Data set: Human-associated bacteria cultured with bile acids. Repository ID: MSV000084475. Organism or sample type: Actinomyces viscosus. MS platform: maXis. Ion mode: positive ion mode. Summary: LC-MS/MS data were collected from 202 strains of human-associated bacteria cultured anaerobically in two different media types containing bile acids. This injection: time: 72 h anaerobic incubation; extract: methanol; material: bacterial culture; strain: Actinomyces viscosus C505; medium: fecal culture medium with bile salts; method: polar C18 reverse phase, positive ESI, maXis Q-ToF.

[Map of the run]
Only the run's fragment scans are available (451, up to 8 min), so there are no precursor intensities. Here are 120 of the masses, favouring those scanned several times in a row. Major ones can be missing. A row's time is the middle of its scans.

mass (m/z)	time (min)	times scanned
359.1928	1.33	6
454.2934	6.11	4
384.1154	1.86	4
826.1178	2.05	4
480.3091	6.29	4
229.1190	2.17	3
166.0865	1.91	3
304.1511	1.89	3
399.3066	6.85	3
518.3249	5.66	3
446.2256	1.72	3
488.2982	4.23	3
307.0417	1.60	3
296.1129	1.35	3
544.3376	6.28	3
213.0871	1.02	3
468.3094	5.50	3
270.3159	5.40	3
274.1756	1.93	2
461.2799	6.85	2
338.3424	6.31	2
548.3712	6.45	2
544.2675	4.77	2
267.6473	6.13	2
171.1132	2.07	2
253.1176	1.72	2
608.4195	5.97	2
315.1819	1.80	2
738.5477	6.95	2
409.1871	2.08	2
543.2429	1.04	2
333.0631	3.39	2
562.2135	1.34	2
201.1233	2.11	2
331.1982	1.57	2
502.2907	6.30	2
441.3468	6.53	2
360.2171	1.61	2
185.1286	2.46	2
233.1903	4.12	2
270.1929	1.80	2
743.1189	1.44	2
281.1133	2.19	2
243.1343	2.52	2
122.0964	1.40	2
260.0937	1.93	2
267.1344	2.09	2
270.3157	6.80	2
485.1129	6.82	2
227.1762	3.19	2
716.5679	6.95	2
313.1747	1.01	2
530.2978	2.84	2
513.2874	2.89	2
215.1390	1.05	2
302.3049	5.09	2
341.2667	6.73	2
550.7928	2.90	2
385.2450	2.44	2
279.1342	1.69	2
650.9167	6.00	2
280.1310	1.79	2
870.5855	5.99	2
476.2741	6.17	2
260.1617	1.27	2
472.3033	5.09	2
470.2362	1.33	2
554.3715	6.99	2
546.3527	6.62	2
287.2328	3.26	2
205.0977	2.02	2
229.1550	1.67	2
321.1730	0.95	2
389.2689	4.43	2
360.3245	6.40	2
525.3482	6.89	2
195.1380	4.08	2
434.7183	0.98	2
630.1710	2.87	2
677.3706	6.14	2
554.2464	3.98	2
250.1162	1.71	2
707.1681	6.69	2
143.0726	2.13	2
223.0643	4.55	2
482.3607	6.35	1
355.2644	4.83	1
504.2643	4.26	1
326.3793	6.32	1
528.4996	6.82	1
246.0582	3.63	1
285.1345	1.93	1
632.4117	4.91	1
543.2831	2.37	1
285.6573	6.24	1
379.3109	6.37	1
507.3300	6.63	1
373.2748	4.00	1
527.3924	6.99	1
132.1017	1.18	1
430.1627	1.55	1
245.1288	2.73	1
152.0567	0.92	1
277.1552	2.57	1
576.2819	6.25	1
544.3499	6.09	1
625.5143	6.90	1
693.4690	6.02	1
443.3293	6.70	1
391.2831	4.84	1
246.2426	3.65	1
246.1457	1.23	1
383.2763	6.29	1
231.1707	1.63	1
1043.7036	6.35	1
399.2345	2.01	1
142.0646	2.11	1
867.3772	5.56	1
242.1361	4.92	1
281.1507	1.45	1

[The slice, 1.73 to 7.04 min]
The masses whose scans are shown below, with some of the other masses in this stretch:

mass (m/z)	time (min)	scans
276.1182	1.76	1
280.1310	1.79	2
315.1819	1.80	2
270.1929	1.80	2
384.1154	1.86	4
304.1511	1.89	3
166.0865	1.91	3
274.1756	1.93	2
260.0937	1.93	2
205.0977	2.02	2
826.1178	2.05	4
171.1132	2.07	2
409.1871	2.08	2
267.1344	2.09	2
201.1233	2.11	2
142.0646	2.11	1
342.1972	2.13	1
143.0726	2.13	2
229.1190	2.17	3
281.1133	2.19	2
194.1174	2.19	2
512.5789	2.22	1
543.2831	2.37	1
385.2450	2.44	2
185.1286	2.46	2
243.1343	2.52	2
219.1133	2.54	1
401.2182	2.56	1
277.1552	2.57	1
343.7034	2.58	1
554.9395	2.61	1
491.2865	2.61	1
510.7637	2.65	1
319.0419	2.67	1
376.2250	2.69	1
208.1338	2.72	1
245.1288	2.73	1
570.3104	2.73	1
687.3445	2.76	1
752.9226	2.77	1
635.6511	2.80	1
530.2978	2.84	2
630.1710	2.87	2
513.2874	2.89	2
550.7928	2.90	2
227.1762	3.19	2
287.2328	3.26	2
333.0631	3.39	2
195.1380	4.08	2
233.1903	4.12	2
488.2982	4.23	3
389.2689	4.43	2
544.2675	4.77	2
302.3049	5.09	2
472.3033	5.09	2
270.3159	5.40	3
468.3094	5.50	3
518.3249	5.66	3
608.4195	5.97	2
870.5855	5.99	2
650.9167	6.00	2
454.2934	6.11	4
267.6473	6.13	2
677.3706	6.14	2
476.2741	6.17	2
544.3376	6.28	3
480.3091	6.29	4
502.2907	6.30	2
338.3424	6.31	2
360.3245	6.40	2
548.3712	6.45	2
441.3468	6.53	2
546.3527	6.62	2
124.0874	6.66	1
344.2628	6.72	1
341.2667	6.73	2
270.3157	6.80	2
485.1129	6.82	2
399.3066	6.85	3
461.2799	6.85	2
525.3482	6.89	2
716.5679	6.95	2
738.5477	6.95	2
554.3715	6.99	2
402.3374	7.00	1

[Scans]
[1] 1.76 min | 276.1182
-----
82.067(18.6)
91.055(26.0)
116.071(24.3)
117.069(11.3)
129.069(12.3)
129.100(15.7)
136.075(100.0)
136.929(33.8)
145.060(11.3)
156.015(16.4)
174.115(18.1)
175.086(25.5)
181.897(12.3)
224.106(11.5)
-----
Low-mass fragments fit 117.069 C9H9+, 116.071 C5H10NO2+, 91.055 C7H7+.

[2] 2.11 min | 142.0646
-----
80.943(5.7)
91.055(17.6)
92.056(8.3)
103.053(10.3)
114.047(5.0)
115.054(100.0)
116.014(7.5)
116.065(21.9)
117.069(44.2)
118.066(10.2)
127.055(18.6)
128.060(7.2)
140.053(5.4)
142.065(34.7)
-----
Composition C10H8N+; not identified further. This scan alone may not settle the call.

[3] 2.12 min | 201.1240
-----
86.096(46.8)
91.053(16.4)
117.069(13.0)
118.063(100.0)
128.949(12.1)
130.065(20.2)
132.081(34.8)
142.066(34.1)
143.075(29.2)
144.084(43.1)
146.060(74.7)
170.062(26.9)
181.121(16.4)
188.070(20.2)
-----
Best ion formula, uncertain: C9H17N2O3+. This scan alone may not settle the call. Some main peaks are unassigned, so the spectrum may be mixed.

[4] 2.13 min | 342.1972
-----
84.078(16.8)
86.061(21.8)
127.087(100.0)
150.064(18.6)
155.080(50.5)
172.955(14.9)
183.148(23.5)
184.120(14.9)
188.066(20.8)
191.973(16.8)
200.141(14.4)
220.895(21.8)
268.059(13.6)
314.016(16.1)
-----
Low-mass fragments fit 127.087 C6H11N2O+.

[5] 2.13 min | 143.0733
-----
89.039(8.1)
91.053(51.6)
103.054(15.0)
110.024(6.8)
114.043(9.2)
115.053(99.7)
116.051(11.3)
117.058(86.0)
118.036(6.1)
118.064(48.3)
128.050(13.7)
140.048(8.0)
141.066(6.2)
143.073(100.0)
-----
Low-mass fragments fit 128.050 C9H6N+, 103.054 C8H7+, 89.039 C7H5+.

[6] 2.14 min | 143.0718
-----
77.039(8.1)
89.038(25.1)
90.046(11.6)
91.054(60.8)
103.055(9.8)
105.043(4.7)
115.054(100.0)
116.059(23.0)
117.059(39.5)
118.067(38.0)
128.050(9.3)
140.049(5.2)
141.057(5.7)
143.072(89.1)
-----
Low-mass fragments fit 128.050 C9H6N+, 115.054 C9H7+, 103.055 C8H7+, 91.054 C7H7+, 89.038 C7H5+, 77.039 C6H5+.

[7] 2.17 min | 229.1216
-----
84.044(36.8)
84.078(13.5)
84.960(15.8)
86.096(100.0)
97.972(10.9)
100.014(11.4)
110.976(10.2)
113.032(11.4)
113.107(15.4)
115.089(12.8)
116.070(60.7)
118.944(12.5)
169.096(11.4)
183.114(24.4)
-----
Low-mass fragments fit 113.107 C6H13N2+, 86.096 C5H12N+.

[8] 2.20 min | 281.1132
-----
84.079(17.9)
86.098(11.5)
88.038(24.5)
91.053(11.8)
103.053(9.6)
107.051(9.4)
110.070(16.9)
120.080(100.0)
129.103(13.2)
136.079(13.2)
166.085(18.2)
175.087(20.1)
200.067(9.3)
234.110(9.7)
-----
[M+H]+ of C13H16N2O5; a weak lead is Asp-Phe, NC(CC(=O)O)C(=O)NC(Cc1ccccc1)C(=O)O or something close to it. Likely class: Carboxylic acids and derivatives.
Peaks:
  88.038 C3H6NO2+
  91.053 C7H7+
  120.080 C8H10N+
  129.103 C6H13N2O+
  175.087 C10H11N2O+

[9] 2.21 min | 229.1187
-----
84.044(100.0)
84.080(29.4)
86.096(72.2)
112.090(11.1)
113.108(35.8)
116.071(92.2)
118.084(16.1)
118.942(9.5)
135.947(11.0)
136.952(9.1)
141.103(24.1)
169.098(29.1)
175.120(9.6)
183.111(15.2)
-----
Ion C10H17N2O4+, likely [M+H]+ of C10H16N2O4; structure open. Likely class: Carboxylic acids and derivatives.
Peaks:
  84.044 C4H6NO+
  84.080 C5H10N+
  86.096 C5H12N+
  113.108 C6H13N2+
  116.071 C5H10NO2+
  169.098 C8H13N2O2+

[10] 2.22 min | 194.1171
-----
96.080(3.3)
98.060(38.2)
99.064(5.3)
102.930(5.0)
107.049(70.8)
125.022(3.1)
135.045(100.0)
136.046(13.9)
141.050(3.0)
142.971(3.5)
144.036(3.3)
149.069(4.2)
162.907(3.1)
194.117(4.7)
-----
Composition C11H16NO2+; not identified further. This scan alone may not settle the call.
Peaks:
  98.060 C5H8NO+
  107.049 C7H7O+
  135.045 C8H7O2+
  194.117 precursor

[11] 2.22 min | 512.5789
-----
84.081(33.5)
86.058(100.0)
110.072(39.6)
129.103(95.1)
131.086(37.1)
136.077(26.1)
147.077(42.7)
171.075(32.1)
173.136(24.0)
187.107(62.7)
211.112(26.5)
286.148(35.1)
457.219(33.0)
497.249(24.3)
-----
Low-mass fragments fit 131.086 C10H11+, 129.103 C6H13N2O+, 84.081 C5H10N+.

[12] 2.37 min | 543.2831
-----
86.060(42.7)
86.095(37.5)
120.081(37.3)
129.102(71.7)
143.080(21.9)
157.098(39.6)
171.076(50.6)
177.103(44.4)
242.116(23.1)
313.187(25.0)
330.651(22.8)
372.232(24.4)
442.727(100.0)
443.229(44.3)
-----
Low-mass fragments fit 171.076 C7H11N2O3+, 120.081 C8H10N+, 86.060 C4H8NO+.

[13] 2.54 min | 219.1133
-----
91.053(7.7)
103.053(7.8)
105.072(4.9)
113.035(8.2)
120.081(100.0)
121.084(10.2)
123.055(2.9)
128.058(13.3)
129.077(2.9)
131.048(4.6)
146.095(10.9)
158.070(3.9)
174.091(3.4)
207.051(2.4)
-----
Ion C12H15N2O2+, likely [M+H]+ of C12H14N2O2; structure open. Likely class: Carboxylic acids and derivatives. This scan alone may not settle the call.
Peaks:
  113.035 C4H5N2O2+
  120.081 C8H10N+
Chance of each structure for C12H14N2O2 [M+H]+:
  Cyclo(L-Phe-Ala), CC1NC(=O)C(Cc2ccccc2)NC1=O, p=0.47
  none of these, p=0.53

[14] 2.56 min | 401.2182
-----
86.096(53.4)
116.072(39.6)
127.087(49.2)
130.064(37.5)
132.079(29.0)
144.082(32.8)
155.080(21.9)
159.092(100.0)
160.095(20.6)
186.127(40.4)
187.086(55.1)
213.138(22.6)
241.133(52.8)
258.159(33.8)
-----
[M+H]+ of C21H28N4O4; a weak lead is CC(C)C(NC(=O)C(N)Cc1c[nH]c2ccccc12)C(=O)N1CCCC1C(=O)O or something close to it. Likely class: Carboxylic acids and derivatives.
Peaks:
  86.096 C5H12N+
  127.087 C6H11N2O+
  130.064 C9H8N+
  144.082 C10H10N+
  159.092 C10H11N2+
  186.127 C13H16N+
  187.086 C11H11N2O+
  213.138 C14H17N2+
  241.133 C15H17N2O+
  258.159 C15H20N3O+
Chance of each structure for C21H28N4O4 [M+H]+:
  CC(C)C(NC(=O)C(N)Cc1c[nH]c2ccccc12)C(=O)N1CCCC1C(=O)O, p=0.39
  none of these, p=0.61

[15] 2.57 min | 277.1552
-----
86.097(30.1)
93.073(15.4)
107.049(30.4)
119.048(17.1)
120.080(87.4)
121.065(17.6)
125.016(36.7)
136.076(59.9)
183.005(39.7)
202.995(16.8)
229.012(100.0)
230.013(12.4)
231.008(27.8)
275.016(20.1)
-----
Best ion formula, uncertain: C15H21N2O3+. Some main peaks are unassigned, so the spectrum may be mixed.

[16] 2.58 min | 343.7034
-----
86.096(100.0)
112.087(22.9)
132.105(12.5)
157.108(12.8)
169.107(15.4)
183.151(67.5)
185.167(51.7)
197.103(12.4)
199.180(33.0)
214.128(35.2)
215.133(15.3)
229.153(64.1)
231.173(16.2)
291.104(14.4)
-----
Low-mass fragments fit 86.096 C5H12N+.

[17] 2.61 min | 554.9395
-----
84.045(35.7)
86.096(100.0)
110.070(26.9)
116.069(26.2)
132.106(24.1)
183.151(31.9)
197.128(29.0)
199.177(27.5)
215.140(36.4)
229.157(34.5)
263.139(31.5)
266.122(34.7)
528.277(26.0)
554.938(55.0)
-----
Low-mass fragments fit 86.096 C5H12N+, 84.045 C4H6NO+.

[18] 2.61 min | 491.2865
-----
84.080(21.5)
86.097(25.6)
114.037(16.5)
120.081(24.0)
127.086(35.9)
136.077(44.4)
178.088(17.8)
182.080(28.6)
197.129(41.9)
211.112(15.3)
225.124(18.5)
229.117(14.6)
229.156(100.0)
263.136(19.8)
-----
Best ion formula, uncertain: C25H39N4O6+.
Peaks:
  84.080 C5H10N+
  86.097 C5H12N+
  120.081 C8H10N+
  127.086 C6H11N2O+
  182.080 C9H12NO3+
  197.129 C10H17N2O2+
  211.112 C15H15O+
  225.124 C11H17N2O3+
  229.117 C10H17N2O4+
  229.156 C11H21N2O3+
  263.136 C9H19N4O5+
Chance of each structure for C25H38N4O6 [M+H]+:
  tyrosyl-l-valyl-l-prolyl-l-leucine, CC(C)CC(NC(=O)C1CCCN1C(=O)C(NC(=O)C(N)Cc1ccc(O)cc1)C(C)C)C(=O)O, p=0.19
  none of these, p=0.81

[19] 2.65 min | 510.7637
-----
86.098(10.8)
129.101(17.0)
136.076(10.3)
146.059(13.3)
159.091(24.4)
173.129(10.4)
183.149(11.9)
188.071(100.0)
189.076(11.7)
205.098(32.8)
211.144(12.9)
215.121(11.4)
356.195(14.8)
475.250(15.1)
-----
Low-mass fragments fit 159.091 C10H11N2+, 136.076 C8H10NO+.

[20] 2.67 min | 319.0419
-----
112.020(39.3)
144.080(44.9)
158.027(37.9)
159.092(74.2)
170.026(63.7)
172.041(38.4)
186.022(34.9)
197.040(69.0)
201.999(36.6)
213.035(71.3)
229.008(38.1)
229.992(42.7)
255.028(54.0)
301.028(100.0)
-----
Best ion formula, uncertain: C11H15N2O5S2+. This scan alone may not settle the call.

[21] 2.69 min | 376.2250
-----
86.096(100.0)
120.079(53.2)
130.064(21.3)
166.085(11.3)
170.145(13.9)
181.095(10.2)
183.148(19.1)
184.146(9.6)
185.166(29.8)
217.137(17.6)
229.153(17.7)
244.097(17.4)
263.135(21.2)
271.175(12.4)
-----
Best ion formula, uncertain: C20H30N3O4+. This scan alone may not settle the call.
Peaks:
  86.096 C5H12N+
  183.148 C10H19N2O+
  185.166 C10H21N2O+
  229.153 C11H21N2O3+
  244.097 C14H14NO3+
Chance of each structure for C20H29N3O4 [M+H]+:
  Leu-Pro-Phe, CC(C)CC(N)C(=O)N1CCCC1C(=O)NC(Cc1ccccc1)C(=O)O, p=0.11
  Ile-Pro-Phe, CCC(C)C(N)C(=O)N1CCCC1C(=O)NC(Cc1ccccc1)C(=O)O, p=0.05
  Pro-Leu-Phe, CC(C)CC(NC(=O)C1CCCN1)C(=O)NC(Cc1ccccc1)C(=O)O, p=0.03
  none of these, p=0.81

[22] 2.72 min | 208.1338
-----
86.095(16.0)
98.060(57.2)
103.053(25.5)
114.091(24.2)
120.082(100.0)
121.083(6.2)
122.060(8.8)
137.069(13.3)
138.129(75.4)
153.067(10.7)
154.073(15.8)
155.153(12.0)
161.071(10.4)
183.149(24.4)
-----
Composition C12H18NO2+; not identified further. This scan alone may not settle the call.
Peaks:
  98.060 C5H8NO+
  103.053 C8H7+
  114.091 C6H12NO+
  120.082 C8H10N+
  122.060 C7H8NO+

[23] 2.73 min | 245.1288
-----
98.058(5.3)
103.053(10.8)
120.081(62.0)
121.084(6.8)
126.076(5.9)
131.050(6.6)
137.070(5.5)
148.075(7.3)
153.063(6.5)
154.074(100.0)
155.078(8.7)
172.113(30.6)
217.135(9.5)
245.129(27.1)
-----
[M+H]+ of C14H16N2O2; a weak lead is cyclo(L-Phe-D-Pro), O=C1NC(Cc2ccccc2)C(=O)N2CCCC12 or something close to it. This scan alone may not settle the call.
Peaks:
  120.081 C8H10N+
  137.070 C7H9N2O+
  148.075 C9H10NO+
  154.074 C7H10N2O2+•
  172.113 C12H14N+
  245.129 precursor

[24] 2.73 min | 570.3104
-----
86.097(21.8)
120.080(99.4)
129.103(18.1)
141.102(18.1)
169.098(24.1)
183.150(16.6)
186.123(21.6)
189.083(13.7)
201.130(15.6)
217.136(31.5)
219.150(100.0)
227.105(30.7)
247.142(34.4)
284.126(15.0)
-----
Low-mass fragments fit 120.080 C8H10N+, 86.097 C5H12N+.

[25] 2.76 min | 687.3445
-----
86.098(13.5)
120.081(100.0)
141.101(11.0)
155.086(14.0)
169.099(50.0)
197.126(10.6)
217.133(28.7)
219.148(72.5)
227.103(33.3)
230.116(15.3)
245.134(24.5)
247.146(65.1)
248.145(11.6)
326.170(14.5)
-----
Low-mass fragments fit 155.086 C12H11+, 120.081 C8H10N+.

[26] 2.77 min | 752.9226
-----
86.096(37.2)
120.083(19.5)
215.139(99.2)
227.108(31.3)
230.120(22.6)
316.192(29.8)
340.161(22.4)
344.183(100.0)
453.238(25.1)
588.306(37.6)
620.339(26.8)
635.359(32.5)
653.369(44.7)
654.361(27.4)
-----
Low-mass fragments fit 86.096 C5H12N+.

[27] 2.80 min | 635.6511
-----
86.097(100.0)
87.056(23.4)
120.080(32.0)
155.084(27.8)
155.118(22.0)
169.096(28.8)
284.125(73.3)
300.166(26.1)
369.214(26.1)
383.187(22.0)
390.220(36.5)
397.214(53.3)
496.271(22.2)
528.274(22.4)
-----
Low-mass fragments fit 155.118 C8H15N2O+, 87.056 C3H7N2O+, 86.097 C5H12N+.

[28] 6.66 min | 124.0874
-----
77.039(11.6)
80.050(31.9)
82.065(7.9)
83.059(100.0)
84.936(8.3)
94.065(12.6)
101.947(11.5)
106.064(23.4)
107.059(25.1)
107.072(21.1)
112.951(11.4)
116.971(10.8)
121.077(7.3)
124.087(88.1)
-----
Best ion formula, uncertain: C6H10N3+.

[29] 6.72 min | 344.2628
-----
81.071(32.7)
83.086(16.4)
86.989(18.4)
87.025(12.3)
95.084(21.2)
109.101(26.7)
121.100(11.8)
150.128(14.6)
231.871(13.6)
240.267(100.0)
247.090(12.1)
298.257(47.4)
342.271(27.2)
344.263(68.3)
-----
Best ion formula, uncertain: C19H38NO2S+. This scan alone may not settle the call.

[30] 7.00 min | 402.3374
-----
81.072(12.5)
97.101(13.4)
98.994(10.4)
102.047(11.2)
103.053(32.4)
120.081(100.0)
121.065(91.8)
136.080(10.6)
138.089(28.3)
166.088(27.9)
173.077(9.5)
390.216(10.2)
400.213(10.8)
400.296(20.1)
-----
Ion C26H44NO2+, likely [M+H]+ of C26H43NO2; structure open.
Peaks:
  97.101 C7H13+
  102.047 C8H6+•
  120.081 C8H10N+
  121.065 C8H9O+

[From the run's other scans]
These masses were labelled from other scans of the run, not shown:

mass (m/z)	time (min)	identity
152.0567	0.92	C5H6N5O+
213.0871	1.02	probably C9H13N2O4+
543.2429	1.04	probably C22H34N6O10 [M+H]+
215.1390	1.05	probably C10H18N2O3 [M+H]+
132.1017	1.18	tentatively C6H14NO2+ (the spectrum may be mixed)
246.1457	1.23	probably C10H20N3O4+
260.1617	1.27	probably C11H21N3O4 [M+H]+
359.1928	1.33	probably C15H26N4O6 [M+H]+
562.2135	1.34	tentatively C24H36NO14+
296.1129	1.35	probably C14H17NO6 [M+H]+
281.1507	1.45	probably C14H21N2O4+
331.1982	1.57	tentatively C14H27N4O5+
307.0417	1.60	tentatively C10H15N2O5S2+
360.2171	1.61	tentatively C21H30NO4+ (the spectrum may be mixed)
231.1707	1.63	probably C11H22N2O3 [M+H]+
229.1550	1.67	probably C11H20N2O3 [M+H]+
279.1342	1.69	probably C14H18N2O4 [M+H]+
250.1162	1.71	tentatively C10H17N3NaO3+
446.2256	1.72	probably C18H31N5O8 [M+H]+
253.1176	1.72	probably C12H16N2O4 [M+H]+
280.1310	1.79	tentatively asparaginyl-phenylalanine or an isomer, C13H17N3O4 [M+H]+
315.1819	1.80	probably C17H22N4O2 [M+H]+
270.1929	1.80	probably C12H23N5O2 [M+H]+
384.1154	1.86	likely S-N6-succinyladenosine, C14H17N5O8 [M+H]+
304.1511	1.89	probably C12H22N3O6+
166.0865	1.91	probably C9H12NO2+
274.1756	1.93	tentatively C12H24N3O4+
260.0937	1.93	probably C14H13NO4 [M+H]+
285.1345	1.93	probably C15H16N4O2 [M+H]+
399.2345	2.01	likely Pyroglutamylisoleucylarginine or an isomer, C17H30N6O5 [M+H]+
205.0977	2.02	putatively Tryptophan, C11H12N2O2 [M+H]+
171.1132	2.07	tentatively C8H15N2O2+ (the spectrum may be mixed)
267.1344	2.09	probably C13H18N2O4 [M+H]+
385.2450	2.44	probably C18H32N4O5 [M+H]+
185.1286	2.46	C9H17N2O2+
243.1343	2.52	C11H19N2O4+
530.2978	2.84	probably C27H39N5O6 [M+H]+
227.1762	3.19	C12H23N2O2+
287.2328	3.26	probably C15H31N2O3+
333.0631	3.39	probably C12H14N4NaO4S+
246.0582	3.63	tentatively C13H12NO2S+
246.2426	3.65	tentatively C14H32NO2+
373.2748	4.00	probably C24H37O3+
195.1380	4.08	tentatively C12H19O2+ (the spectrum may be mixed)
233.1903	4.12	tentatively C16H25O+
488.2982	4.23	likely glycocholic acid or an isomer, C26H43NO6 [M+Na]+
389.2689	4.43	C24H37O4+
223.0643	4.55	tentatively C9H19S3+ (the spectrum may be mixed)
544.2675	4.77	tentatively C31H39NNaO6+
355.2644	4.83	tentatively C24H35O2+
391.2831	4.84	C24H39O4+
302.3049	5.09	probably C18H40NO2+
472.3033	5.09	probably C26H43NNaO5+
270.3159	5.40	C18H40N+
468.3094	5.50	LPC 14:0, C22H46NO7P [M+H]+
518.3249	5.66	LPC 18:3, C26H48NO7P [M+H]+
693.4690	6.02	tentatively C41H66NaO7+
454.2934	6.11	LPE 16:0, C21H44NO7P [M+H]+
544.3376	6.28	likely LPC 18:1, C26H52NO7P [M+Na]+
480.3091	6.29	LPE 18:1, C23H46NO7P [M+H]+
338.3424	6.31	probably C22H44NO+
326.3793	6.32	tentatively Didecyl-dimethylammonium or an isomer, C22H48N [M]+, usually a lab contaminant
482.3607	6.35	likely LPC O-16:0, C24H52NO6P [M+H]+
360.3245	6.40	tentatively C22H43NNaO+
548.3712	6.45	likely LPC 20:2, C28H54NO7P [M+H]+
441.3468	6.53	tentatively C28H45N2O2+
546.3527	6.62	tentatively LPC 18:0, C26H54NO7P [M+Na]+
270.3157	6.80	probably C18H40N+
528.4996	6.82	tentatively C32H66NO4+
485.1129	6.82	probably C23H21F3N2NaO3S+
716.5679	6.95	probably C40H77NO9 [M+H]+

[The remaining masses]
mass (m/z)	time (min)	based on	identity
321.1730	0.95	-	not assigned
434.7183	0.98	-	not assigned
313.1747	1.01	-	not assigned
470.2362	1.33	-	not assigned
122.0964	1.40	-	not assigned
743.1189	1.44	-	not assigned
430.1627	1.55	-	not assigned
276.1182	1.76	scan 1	not assigned
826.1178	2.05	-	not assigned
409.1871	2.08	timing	probably [2M+H]+ of the molecule that gives 205.0977 (putatively Tryptophan)
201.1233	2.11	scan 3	tentatively C9H17N2O3+ (the spectrum may be mixed)
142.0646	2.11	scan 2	probably C10H8N+
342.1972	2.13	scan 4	not assigned
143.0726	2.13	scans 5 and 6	not assigned
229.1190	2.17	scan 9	probably C10H16N2O4 [M+H]+
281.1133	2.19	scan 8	tentatively Asp-Phe or an isomer, C13H16N2O5 [M+H]+
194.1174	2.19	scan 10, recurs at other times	probably C11H16NO2+ (perhaps background, or a peak's tail)
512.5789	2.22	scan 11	not assigned
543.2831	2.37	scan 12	not assigned
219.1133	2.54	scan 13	probably C12H14N2O2 [M+H]+
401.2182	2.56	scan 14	tentatively CC(C)C(NC(=O)C(N)Cc1c[nH]c2ccccc12)C(=O)N1CCCC1C(=O)O or an isomer, C21H28N4O4 [M+H]+
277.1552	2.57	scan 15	tentatively C15H21N2O3+ (the spectrum may be mixed)
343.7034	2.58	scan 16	not assigned
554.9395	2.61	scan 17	not assigned
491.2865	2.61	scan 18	tentatively C25H39N4O6+
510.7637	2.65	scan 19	not assigned
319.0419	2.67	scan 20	tentatively C11H15N2O5S2+
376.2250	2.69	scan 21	tentatively C20H30N3O4+
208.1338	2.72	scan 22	probably C12H18NO2+
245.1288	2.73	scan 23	tentatively cyclo(L-Phe-D-Pro) or an isomer, C14H16N2O2 [M+H]+
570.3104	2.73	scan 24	not assigned
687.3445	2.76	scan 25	not assigned
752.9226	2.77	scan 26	not assigned
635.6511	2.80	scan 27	not assigned
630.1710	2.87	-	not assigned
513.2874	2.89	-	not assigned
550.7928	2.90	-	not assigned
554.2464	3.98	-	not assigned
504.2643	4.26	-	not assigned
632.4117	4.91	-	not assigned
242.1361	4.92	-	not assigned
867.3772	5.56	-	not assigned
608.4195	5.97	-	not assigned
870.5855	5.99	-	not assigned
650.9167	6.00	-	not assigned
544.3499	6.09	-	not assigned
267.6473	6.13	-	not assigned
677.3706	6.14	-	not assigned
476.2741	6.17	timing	probably [M+Na]+ of the molecule that gives 454.2934 (LPE 16:0)
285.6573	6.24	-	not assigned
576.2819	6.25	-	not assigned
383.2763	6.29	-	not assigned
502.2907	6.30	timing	probably [M+Na]+ of the molecule that gives 480.3091 (LPE 18:1)
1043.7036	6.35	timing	probably [2M+H]+ of the molecule that gives 544.3376 (likely LPC 18:1)
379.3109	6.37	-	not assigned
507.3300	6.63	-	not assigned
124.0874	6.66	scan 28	tentatively C6H10N3+
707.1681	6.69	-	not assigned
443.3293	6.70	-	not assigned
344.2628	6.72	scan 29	tentatively C19H38NO2S+
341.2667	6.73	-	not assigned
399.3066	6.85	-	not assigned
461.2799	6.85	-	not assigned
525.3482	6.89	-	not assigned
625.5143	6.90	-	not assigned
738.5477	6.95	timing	probably [M+Na]+ of the molecule that gives 716.5679 (C40H77NO9)
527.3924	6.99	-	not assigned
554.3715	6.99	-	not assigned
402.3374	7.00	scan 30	probably C26H43NO2 [M+H]+

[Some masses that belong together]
- At 2.02 min, 2 masses probably come from one molecule, putatively Tryptophan (C11H12N2O2): 205.0977 [M+H]+ and 409.1871 [2M+H]+.
- At 6.11 min, 2 masses probably come from one molecule, LPE 16:0 (C21H44NO7P): 454.2934 [M+H]+ and 476.2741 [M+Na]+.
- At 6.28 min, 2 masses probably come from one molecule, likely LPC 18:1 (C26H52NO7P): 544.3376 [M+Na]+ and 1043.7036 [2M+H]+.
- At 6.29 min, 2 masses probably come from one molecule, LPE 18:1 (C23H46NO7P): 480.3091 [M+H]+ and 502.2907 [M+Na]+.
- At 6.95 min, 2 masses probably come from one molecule, C40H77NO9: 716.5679 [M+H]+ and 738.5477 [M+Na]+.